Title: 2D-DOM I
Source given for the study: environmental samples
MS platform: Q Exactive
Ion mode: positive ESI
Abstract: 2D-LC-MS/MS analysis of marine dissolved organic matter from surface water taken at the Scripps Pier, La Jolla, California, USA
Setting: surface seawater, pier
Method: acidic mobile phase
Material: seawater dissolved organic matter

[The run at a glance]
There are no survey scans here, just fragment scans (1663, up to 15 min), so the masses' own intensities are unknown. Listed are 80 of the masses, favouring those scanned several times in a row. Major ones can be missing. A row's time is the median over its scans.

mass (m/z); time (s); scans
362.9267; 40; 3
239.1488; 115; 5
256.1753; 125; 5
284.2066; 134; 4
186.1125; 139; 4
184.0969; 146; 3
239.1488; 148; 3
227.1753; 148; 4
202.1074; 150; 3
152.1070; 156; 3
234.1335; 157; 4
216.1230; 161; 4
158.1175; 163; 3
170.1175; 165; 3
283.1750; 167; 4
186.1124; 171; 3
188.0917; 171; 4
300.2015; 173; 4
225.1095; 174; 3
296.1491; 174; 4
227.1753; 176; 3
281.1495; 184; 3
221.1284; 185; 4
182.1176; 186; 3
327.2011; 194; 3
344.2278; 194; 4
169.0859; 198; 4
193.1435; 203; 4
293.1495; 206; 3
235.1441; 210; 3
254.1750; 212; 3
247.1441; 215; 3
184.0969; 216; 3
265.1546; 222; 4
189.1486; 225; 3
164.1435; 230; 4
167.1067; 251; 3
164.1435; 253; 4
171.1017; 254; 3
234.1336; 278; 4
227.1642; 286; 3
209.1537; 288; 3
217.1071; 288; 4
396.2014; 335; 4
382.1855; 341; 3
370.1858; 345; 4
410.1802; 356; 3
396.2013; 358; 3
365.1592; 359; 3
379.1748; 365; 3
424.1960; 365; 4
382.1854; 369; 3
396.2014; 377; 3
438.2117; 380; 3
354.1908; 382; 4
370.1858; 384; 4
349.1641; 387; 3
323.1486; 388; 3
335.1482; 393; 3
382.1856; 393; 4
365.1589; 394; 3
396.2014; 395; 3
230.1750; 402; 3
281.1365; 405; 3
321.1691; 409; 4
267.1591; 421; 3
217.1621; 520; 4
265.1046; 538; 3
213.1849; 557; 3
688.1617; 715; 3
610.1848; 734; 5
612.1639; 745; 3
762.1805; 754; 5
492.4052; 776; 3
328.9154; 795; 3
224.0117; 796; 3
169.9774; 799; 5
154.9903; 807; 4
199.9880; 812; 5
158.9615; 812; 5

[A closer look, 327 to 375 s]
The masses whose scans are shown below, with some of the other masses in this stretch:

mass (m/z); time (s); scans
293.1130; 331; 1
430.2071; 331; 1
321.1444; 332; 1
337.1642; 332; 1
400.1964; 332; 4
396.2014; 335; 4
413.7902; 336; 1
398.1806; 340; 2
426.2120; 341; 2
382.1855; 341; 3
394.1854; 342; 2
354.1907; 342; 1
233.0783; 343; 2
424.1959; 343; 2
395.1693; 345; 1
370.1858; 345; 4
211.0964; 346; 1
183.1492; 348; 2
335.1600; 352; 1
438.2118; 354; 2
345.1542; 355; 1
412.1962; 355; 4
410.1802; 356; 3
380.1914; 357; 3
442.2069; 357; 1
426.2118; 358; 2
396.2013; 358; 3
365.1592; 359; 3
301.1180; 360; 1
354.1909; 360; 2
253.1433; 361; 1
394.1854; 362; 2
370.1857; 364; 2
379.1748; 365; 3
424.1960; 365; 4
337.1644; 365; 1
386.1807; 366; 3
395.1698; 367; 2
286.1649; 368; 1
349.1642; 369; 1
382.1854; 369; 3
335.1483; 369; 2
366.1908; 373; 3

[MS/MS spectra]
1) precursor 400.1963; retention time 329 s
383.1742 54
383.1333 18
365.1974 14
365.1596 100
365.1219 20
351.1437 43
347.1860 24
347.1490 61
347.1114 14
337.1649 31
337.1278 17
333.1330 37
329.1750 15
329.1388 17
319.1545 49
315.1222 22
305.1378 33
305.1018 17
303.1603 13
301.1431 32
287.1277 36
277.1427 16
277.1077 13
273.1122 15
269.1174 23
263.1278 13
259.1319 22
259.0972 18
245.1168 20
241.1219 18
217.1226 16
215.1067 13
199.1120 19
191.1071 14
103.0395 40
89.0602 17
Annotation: C19H30NO8+; most likely C19H26O8 as [M+NH4]+. No structure assigned. This scan alone may not settle the call. (p = 0.89).
Annotated peaks: 365.1596 C19H25O7+ (loss of H2O + NH3); 351.1437 C18H23O7+; 347.1490 C19H23O6+ (loss of 2 H2O + NH3); 337.1649 C18H25O6+ (loss of CH5NO2); 333.1330 C18H21O6+; 329.1388 C19H21O5+; 319.1545 C18H23O5+; 305.1018 C16H17O6+; 303.1603 C18H23O4+; 301.1431 C18H21O4+; 287.1277 C17H19O4+; 273.1122 C16H17O4+; 269.1174 C17H17O3+; 263.1278 C15H19O4+; 241.1219 C16H17O2+; 217.1226 C14H17O2+; 215.1067 C14H15O2+; 199.1120 C14H15O+; 191.1071 C12H15O2+; 103.0395 C4H7O3+; 89.0602 C4H9O2+

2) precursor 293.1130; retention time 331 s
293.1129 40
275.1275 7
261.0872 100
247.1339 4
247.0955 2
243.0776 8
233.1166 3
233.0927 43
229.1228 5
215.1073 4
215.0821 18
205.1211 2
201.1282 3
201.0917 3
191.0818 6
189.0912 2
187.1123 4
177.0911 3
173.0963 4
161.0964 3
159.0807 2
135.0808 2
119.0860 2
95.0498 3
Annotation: Best ion formula, uncertain: C14H17N2O5+. (p = 0.60).
Annotated peaks: 293.1129 C14H17N2O5+ (precursor); 261.0872 C13H13N2O4+ (loss of CH4O); 243.0776 C13H11N2O3+; 233.0927 C12H13N2O3+ (loss of C2H4O2); 215.0821 C12H11N2O2+ (loss of C2H6O3); 191.0818 C10H11N2O2+; 187.1123 C13H15O+

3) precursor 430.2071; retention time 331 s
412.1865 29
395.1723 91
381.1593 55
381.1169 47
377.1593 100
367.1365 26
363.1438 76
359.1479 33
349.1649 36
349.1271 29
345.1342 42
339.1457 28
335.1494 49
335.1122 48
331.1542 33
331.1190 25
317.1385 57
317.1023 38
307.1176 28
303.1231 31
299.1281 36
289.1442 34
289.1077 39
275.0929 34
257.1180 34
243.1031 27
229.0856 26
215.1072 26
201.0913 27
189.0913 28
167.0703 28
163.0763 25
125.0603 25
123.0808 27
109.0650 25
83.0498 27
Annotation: Best ion formula, uncertain: C20H32NO9+. (p = 0.84).
Annotated peaks: 377.1593 C20H25O7+ (loss of 2 H2O + NH3); 363.1438 C19H23O7+; 349.1649 C19H25O6+; 345.1342 C19H21O6+; 335.1494 C18H23O6+; 331.1542 C19H23O5+; 331.1190 C18H19O6+; 317.1385 C18H21O5+; 317.1023 C17H17O6+; 303.1231 C17H19O5+; 299.1281 C18H19O4+; 289.1442 C17H21O4+; 229.0856 C14H13O3+; 215.1072 C14H15O2+; 201.0913 C13H13O2+; 189.0913 C12H13O2+; 167.0703 C9H11O3+; 163.0763 C10H11O2+; 125.0603 C7H9O2+; 123.0808 C8H11O+; 109.0650 C7H9O+; 83.0498 C5H7O+

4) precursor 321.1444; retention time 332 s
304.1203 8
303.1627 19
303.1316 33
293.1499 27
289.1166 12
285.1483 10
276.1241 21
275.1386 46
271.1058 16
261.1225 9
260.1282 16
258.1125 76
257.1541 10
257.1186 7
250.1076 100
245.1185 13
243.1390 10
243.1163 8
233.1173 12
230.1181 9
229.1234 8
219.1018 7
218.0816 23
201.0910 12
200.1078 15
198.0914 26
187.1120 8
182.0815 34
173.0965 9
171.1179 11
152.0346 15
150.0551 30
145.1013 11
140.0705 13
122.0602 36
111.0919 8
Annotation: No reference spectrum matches. No formula scored well. Precursor loses CO to 293.1499, CH3NO to 276.1241, CH2O2 to 275.1386. By mass alone: 145.1013 C11H13+, 140.0705 C7H10NO2+, 122.0602 C7H8NO+, 111.0919 C6H11N2+.

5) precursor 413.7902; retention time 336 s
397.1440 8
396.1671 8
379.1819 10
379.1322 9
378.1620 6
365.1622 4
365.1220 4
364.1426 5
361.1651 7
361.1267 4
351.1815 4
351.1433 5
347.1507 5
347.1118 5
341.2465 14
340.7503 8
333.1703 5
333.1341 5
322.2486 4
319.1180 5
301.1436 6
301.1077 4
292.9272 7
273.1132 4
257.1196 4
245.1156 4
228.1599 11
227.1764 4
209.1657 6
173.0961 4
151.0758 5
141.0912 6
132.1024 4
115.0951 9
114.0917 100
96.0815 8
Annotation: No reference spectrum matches. No formula scored well. By mass alone: 141.0912 C8H13O2+, 114.0917 C6H12NO+.

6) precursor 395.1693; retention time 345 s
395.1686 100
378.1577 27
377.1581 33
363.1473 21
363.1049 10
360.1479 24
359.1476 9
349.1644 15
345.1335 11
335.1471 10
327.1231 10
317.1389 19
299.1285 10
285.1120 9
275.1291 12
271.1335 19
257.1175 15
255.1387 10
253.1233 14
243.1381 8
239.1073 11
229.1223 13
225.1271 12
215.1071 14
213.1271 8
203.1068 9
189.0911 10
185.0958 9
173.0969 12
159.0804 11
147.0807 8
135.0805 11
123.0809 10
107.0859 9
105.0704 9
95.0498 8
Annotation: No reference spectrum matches. No formula scored well. Precursor loses 2 H2O to 359.1476, CH2O2 to 349.1644, C6H12O6 to 215.1071. By mass alone: 159.0804 C11H11O+, 135.0805 C9H11O+, 123.0809 C8H11O+, 107.0859 C8H11+, 105.0704 C8H9+, 95.0498 C6H7O+.

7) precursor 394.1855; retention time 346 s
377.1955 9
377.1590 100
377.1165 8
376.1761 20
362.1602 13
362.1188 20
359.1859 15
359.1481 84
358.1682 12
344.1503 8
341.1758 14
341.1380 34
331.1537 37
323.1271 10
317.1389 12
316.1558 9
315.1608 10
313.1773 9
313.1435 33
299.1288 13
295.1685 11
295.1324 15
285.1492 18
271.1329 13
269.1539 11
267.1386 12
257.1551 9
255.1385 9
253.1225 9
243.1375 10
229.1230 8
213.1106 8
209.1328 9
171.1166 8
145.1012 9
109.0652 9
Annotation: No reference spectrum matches. No formula scored well. Precursor loses NH3 to 377.1590, H2O to 376.1761, CH4O to 362.1602, H2O + NH3 to 359.1481. By mass alone: 145.1012 C11H13+, 109.0652 C7H9O+.

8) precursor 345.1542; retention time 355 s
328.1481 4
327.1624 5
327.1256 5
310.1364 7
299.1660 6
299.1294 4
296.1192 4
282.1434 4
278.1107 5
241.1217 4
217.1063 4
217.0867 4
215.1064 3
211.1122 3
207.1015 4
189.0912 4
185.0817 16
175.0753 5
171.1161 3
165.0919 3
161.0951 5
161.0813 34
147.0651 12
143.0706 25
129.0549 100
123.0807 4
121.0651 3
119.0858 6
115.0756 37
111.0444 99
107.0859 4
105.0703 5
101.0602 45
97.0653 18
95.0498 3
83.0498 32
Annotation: C16H25O8+; most likely C16H24O8 as [M+H]+. No structure assigned. (p = 0.73).
Annotated peaks: 217.0867 C13H13O3+; 185.0817 C9H13O4+; 175.0753 C11H11O2+; 161.0813 C7H13O4+; 147.0651 C6H11O4+; 143.0706 C7H11O3+; 129.0549 C6H9O3+; 119.0858 C9H11+; 115.0756 C6H11O2+; 111.0444 C6H7O2+; 105.0703 C8H9+; 101.0602 C5H9O2+; 97.0653 C6H9O+; 83.0498 C5H7O+

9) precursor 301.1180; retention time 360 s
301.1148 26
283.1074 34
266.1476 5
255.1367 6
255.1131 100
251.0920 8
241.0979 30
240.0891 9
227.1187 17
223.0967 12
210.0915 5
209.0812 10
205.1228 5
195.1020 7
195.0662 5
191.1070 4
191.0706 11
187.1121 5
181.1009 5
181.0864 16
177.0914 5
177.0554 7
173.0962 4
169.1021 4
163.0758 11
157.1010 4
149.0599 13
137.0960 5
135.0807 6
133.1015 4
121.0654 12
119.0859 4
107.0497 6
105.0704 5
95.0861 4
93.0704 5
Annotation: C16H17N2O4+; most likely C16H16N2O4 as [M+H]+. No structure assigned. (p = 0.79).
Annotated peaks: 283.1074 C16H15N2O3+ (loss of H2O); 255.1131 C15H15N2O2+ (loss of CH2O2); 241.0979 C14H13N2O2+ (loss of C2H4O2); 227.1187 C14H15N2O+ (loss of C2H2O3); 223.0967 C12H15O4+ (loss of C4H2N2); 210.0915 C14H12NO+ (loss of C2H5NO3); 209.0812 C11H13O4+ (loss of C5H4N2); 205.1228 C13H17O2+ (loss of C3N2O2); 195.0662 C10H11O4+; 191.1070 C12H15O2+; 191.0706 C11H11O3+; 187.1121 C13H15O+; 181.1009 C14H13+; 181.0864 C10H13O3+; 177.0914 C11H13O2+; 177.0554 C10H9O3+; 173.0962 C12H13O+; 169.1021 C13H13+; 163.0758 C10H11O2+; 157.1010 C12H13+; 149.0599 C9H9O2+; 137.0960 C9H13O+; 135.0807 C9H11O+; 133.1015 C10H13+; 121.0654 C8H9O+; 119.0859 C9H11+; 107.0497 C7H7O+; 105.0704 C8H9+; 95.0861 C7H11+; 93.0704 C7H9+

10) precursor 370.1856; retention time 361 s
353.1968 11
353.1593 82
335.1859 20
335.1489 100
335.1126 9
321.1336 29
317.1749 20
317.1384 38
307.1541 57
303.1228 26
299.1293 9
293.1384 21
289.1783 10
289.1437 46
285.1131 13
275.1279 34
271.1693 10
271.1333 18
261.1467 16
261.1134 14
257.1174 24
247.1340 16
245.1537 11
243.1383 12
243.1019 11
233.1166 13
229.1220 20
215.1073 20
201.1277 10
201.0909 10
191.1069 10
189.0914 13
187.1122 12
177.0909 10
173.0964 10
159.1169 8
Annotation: C18H28NO7+; most likely C18H24O7 as [M+NH4]+. No structure assigned. (p = 0.97).
Annotated peaks: 353.1593 C18H25O7+ (loss of NH3); 335.1489 C18H23O6+ (loss of H2O + NH3); 321.1336 C17H21O6+; 317.1384 C18H21O5+ (loss of 2 H2O + NH3); 307.1541 C17H23O5+ (loss of CH5NO2); 303.1228 C17H19O5+; 299.1293 C18H19O4+; 293.1384 C16H21O5+ (loss of C2H7NO2); 289.1437 C17H21O4+; 285.1131 C17H17O4+; 275.1279 C16H19O4+; 271.1333 C17H19O3+; 261.1134 C15H17O4+; 257.1174 C16H17O3+; 247.1340 C15H19O3+; 245.1537 C16H21O2+; 243.1383 C16H19O2+; 243.1019 C15H15O3+; 229.1220 C15H17O2+; 201.1277 C14H17O+; 201.0909 C13H13O2+; 191.1069 C12H15O2+; 189.0914 C12H13O2+; 187.1122 C13H15O+; 177.0909 C11H13O2+; 173.0964 C12H13O+; 159.1169 C12H15+

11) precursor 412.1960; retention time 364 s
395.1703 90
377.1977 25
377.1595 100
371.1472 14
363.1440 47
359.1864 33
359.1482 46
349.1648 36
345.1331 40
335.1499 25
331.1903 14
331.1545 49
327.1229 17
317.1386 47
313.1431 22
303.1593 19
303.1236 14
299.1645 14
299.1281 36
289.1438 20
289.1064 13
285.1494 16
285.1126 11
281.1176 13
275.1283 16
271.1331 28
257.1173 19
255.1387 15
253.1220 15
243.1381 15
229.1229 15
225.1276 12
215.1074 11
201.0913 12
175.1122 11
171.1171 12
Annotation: C20H30NO8+; most likely C20H26O8 as [M+NH4]+. No structure assigned. (p = 0.96).
Annotated peaks: 395.1703 C20H27O8+ (loss of NH3); 377.1595 C20H25O7+ (loss of H2O + NH3); 363.1440 C19H23O7+; 349.1648 C19H25O6+ (loss of CH5NO2); 345.1331 C19H21O6+; 335.1499 C18H23O6+ (loss of C2H7NO2); 331.1545 C19H23O5+; 327.1229 C19H19O5+; 317.1386 C18H21O5+; 313.1431 C19H21O4+; 303.1593 C18H23O4+; 303.1236 C17H19O5+; 299.1645 C19H23O3+; 299.1281 C18H19O4+; 289.1438 C17H21O4+; 285.1494 C18H21O3+; 285.1126 C17H17O4+; 281.1176 C18H17O3+; 275.1283 C16H19O4+; 271.1331 C17H19O3+; 255.1387 C17H19O2+; 253.1220 C17H17O2+; 243.1381 C16H19O2+; 229.1229 C15H17O2+; 225.1276 C16H17O+; 215.1074 C14H15O2+; 201.0913 C13H13O2+; 175.1122 C12H15O+; 171.1171 C13H15+

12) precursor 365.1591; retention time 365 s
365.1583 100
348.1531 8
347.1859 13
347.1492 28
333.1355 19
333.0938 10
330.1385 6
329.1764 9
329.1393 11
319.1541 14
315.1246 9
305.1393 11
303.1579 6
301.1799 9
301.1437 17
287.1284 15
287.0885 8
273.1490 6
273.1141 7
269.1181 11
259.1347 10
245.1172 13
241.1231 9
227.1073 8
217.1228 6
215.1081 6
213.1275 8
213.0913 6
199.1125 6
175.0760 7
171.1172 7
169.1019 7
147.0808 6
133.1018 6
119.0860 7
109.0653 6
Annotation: C19H25O7+; most likely C19H24O7 as [M+H]+. No structure assigned. (p = 0.93).
Annotated peaks: 365.1583 C19H25O7+ (precursor); 347.1492 C19H23O6+ (loss of H2O); 329.1393 C19H21O5+ (loss of 2 H2O); 319.1541 C18H23O5+ (loss of CH2O2); 305.1393 C17H21O5+ (loss of C2H4O2); 301.1437 C18H21O4+ (loss of CH2O2 + H2O); 287.1284 C17H19O4+ (loss of C2H6O3); 273.1490 C17H21O3+ (loss of C2H4O4); 269.1181 C17H17O3+; 245.1172 C15H17O3+; 241.1231 C16H17O2+; 227.1073 C15H15O2+; 217.1228 C14H17O2+; 215.1081 C14H15O2+; 213.1275 C15H17O+; 213.0913 C14H13O2+; 199.1125 C14H15O+; 175.0760 C11H11O2+; 171.1172 C13H15+; 169.1019 C13H13+; 147.0808 C10H11O+; 133.1018 C10H13+; 119.0860 C9H11+; 109.0653 C7H9O+

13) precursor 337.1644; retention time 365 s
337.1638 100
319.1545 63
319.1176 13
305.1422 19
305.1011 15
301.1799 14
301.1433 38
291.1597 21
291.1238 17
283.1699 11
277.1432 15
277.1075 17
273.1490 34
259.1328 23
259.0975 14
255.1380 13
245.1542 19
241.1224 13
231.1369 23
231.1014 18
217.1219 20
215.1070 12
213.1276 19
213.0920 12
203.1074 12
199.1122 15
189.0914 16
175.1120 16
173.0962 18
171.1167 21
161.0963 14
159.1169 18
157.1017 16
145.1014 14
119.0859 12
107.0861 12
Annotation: Composition C18H25O6+; not identified further. (p = 1.00).
Annotated peaks: 337.1638 C18H25O6+ (precursor); 319.1545 C18H23O5+ (loss of H2O); 301.1433 C18H21O4+ (loss of 2 H2O); 291.1597 C17H23O4+ (loss of CH2O2); 291.1238 C16H19O5+ (loss of C2H6O); 277.1432 C16H21O4+ (loss of C2H4O2); 277.1075 C15H17O5+ (loss of C3H8O); 273.1490 C17H21O3+ (loss of CH2O2 + H2O); 259.1328 C16H19O3+ (loss of C2H6O3); 259.0975 C15H15O4+; 255.1380 C17H19O2+; 245.1542 C16H21O2+ (loss of C2H4O4); 241.1224 C16H17O2+; 231.1014 C14H15O3+; 217.1219 C14H17O2+; 215.1070 C14H15O2+; 213.1276 C15H17O+; 203.1074 C13H15O2+; 199.1122 C14H15O+; 189.0914 C12H13O2+; 175.1120 C12H15O+; 173.0962 C12H13O+; 171.1167 C13H15+; 161.0963 C11H13O+; 159.1169 C12H15+; 157.1017 C12H13+; 145.1014 C11H13+; 119.0859 C9H11+; 107.0861 C8H11+

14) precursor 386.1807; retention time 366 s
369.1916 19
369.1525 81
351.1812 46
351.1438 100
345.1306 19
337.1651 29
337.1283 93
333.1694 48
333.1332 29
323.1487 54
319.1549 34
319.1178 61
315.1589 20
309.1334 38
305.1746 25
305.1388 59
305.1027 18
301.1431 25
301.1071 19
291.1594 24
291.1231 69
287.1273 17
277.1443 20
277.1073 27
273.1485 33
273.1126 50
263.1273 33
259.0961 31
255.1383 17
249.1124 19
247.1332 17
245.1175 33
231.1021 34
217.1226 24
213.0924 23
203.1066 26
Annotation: C18H28NO8+; most likely C18H24O8 as [M+NH4]+. No structure assigned. (p = 0.98).
Annotated peaks: 351.1438 C18H23O7+ (loss of H2O + NH3); 337.1283 C17H21O7+; 333.1332 C18H21O6+ (loss of 2 H2O + NH3); 323.1487 C17H23O6+ (loss of CH5NO2); 319.1178 C17H19O6+; 309.1334 C16H21O6+ (loss of C2H7NO2); 305.1388 C17H21O5+; 305.1027 C16H17O6+; 301.1071 C17H17O5+; 291.1594 C17H23O4+ (loss of CH5NO4); 291.1231 C16H19O5+; 277.1443 C16H21O4+; 277.1073 C15H17O5+; 273.1485 C17H21O3+; 273.1126 C16H17O4+; 263.1273 C15H19O4+; 259.0961 C15H15O4+; 255.1383 C17H19O2+; 249.1124 C14H17O4+; 247.1332 C15H19O3+; 245.1175 C15H17O3+; 217.1226 C14H17O2+; 203.1066 C13H15O2+

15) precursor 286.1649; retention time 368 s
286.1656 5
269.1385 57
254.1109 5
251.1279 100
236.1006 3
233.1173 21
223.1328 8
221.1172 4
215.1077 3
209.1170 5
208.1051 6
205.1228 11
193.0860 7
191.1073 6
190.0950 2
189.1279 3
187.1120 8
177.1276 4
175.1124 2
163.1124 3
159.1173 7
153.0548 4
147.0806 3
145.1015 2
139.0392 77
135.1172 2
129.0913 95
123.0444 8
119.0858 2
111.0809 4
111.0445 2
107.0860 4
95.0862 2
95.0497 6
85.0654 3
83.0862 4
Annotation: C14H24NO5+; most likely C14H20O5 as [M+NH4]+. No structure assigned. (p = 0.98).
Annotated peaks: 286.1656 C14H24NO5+ (precursor); 269.1385 C14H21O5+ (loss of NH3); 251.1279 C14H19O4+ (loss of H2O + NH3); 233.1173 C14H17O3+ (loss of 2 H2O + NH3); 223.1328 C13H19O3+ (loss of CH5NO2); 221.1172 C13H17O3+; 209.1170 C12H17O3+ (loss of C2H7NO2); 205.1228 C13H17O2+; 193.0860 C11H13O3+; 191.1073 C12H15O2+; 187.1120 C13H15O+; 177.1276 C12H17O+; 159.1173 C12H15+; 153.0548 C8H9O3+; 139.0392 C7H7O3+; 129.0913 C7H13O2+; 123.0444 C7H7O2+; 95.0497 C6H7O+

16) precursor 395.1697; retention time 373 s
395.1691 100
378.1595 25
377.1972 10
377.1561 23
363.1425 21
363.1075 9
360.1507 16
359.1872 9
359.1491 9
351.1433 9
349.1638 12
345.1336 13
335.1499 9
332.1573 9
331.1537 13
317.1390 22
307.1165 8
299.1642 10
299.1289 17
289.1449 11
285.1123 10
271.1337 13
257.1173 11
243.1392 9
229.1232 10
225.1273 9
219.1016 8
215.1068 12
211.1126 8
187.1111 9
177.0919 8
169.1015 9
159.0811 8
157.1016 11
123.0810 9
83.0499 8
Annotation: Best ion formula, uncertain: C20H27O8+. (p = 0.76).
Annotated peaks: 395.1691 C20H27O8+ (precursor); 359.1491 C20H23O6+ (loss of 2 H2O); 345.1336 C19H21O6+; 335.1499 C18H23O6+ (loss of C2H4O2); 317.1390 C18H21O5+ (loss of C2H6O3); 299.1642 C19H23O3+ (loss of CH4O5); 299.1289 C18H19O4+; 289.1449 C17H21O4+; 285.1123 C17H17O4+; 271.1337 C17H19O3+; 257.1173 C16H17O3+; 243.1392 C16H19O2+; 229.1232 C15H17O2+; 225.1273 C16H17O+; 219.1016 C13H15O3+; 215.1068 C14H15O2+; 211.1126 C15H15O+; 177.0919 C11H13O2+; 169.1015 C13H13+; 159.0811 C11H11O+; 157.1016 C12H13+; 123.0810 C8H11O+; 83.0499 C5H7O+
Candidates for C20H26O8 [M+H]+, with the chance of each: 14% COC(=O)C(C)C1OC(=O)C=C2C1C(O)C1OC(=O)C3(C)CCC(O)C2(C)C13; 86% none of these

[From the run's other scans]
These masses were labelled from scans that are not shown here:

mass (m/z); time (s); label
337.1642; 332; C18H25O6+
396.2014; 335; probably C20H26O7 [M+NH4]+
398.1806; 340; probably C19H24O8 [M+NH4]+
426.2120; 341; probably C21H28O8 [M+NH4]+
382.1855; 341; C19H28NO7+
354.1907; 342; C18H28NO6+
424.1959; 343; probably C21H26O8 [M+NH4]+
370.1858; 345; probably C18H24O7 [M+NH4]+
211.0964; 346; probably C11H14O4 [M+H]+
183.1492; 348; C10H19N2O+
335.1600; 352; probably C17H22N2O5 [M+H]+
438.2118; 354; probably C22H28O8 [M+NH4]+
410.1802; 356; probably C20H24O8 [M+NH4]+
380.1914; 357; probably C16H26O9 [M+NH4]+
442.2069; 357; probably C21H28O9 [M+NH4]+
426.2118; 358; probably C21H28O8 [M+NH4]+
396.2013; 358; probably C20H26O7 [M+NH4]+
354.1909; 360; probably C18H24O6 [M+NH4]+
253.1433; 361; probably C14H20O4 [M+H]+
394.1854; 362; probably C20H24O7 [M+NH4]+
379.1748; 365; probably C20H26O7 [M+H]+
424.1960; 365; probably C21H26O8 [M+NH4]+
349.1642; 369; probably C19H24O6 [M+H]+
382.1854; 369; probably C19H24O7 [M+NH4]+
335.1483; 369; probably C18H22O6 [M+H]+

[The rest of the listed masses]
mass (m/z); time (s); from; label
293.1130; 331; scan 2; tentatively C14H17N2O5+
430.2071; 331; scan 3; tentatively C20H32NO9+
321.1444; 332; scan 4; unassigned
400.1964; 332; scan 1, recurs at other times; probably C19H26O8 [M+NH4]+ (perhaps background, or a peak's tail)
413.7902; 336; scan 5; unassigned
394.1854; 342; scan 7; unassigned
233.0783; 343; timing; probably [M+Na]+ of the molecule that gives 211.0964 (C11H14O4)
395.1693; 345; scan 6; unassigned
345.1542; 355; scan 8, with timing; probably [M+H-H2O]+ of the molecule that gives 380.1914 (C16H26O9)
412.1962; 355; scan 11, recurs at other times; probably C20H26O8 [M+NH4]+ (perhaps background, or a peak's tail)
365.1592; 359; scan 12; probably C19H24O7 [M+H]+
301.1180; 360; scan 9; probably C16H16N2O4 [M+H]+
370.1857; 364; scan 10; probably C18H24O7 [M+NH4]+
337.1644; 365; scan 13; C18H25O6+
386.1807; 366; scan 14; probably C18H24O8 [M+NH4]+
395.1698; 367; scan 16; tentatively C20H27O8+
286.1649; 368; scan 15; probably C14H20O5 [M+NH4]+
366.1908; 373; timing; probably [M+NH4]+ of the molecule that gives 349.1642 (C19H24O6)

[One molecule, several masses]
- At 346 s, 2 masses probably come from one molecule, C11H14O4: 211.0964 [M+H]+ and 233.0783 [M+Na]+.
- At 357 s, 2 masses probably come from one molecule, C16H26O9: 380.1914 [M+NH4]+ and 345.1542 [M+H-H2O]+.
- At 369 s, 2 masses probably come from one molecule, C19H24O6: 349.1642 [M+H]+ and 366.1908 [M+NH4]+.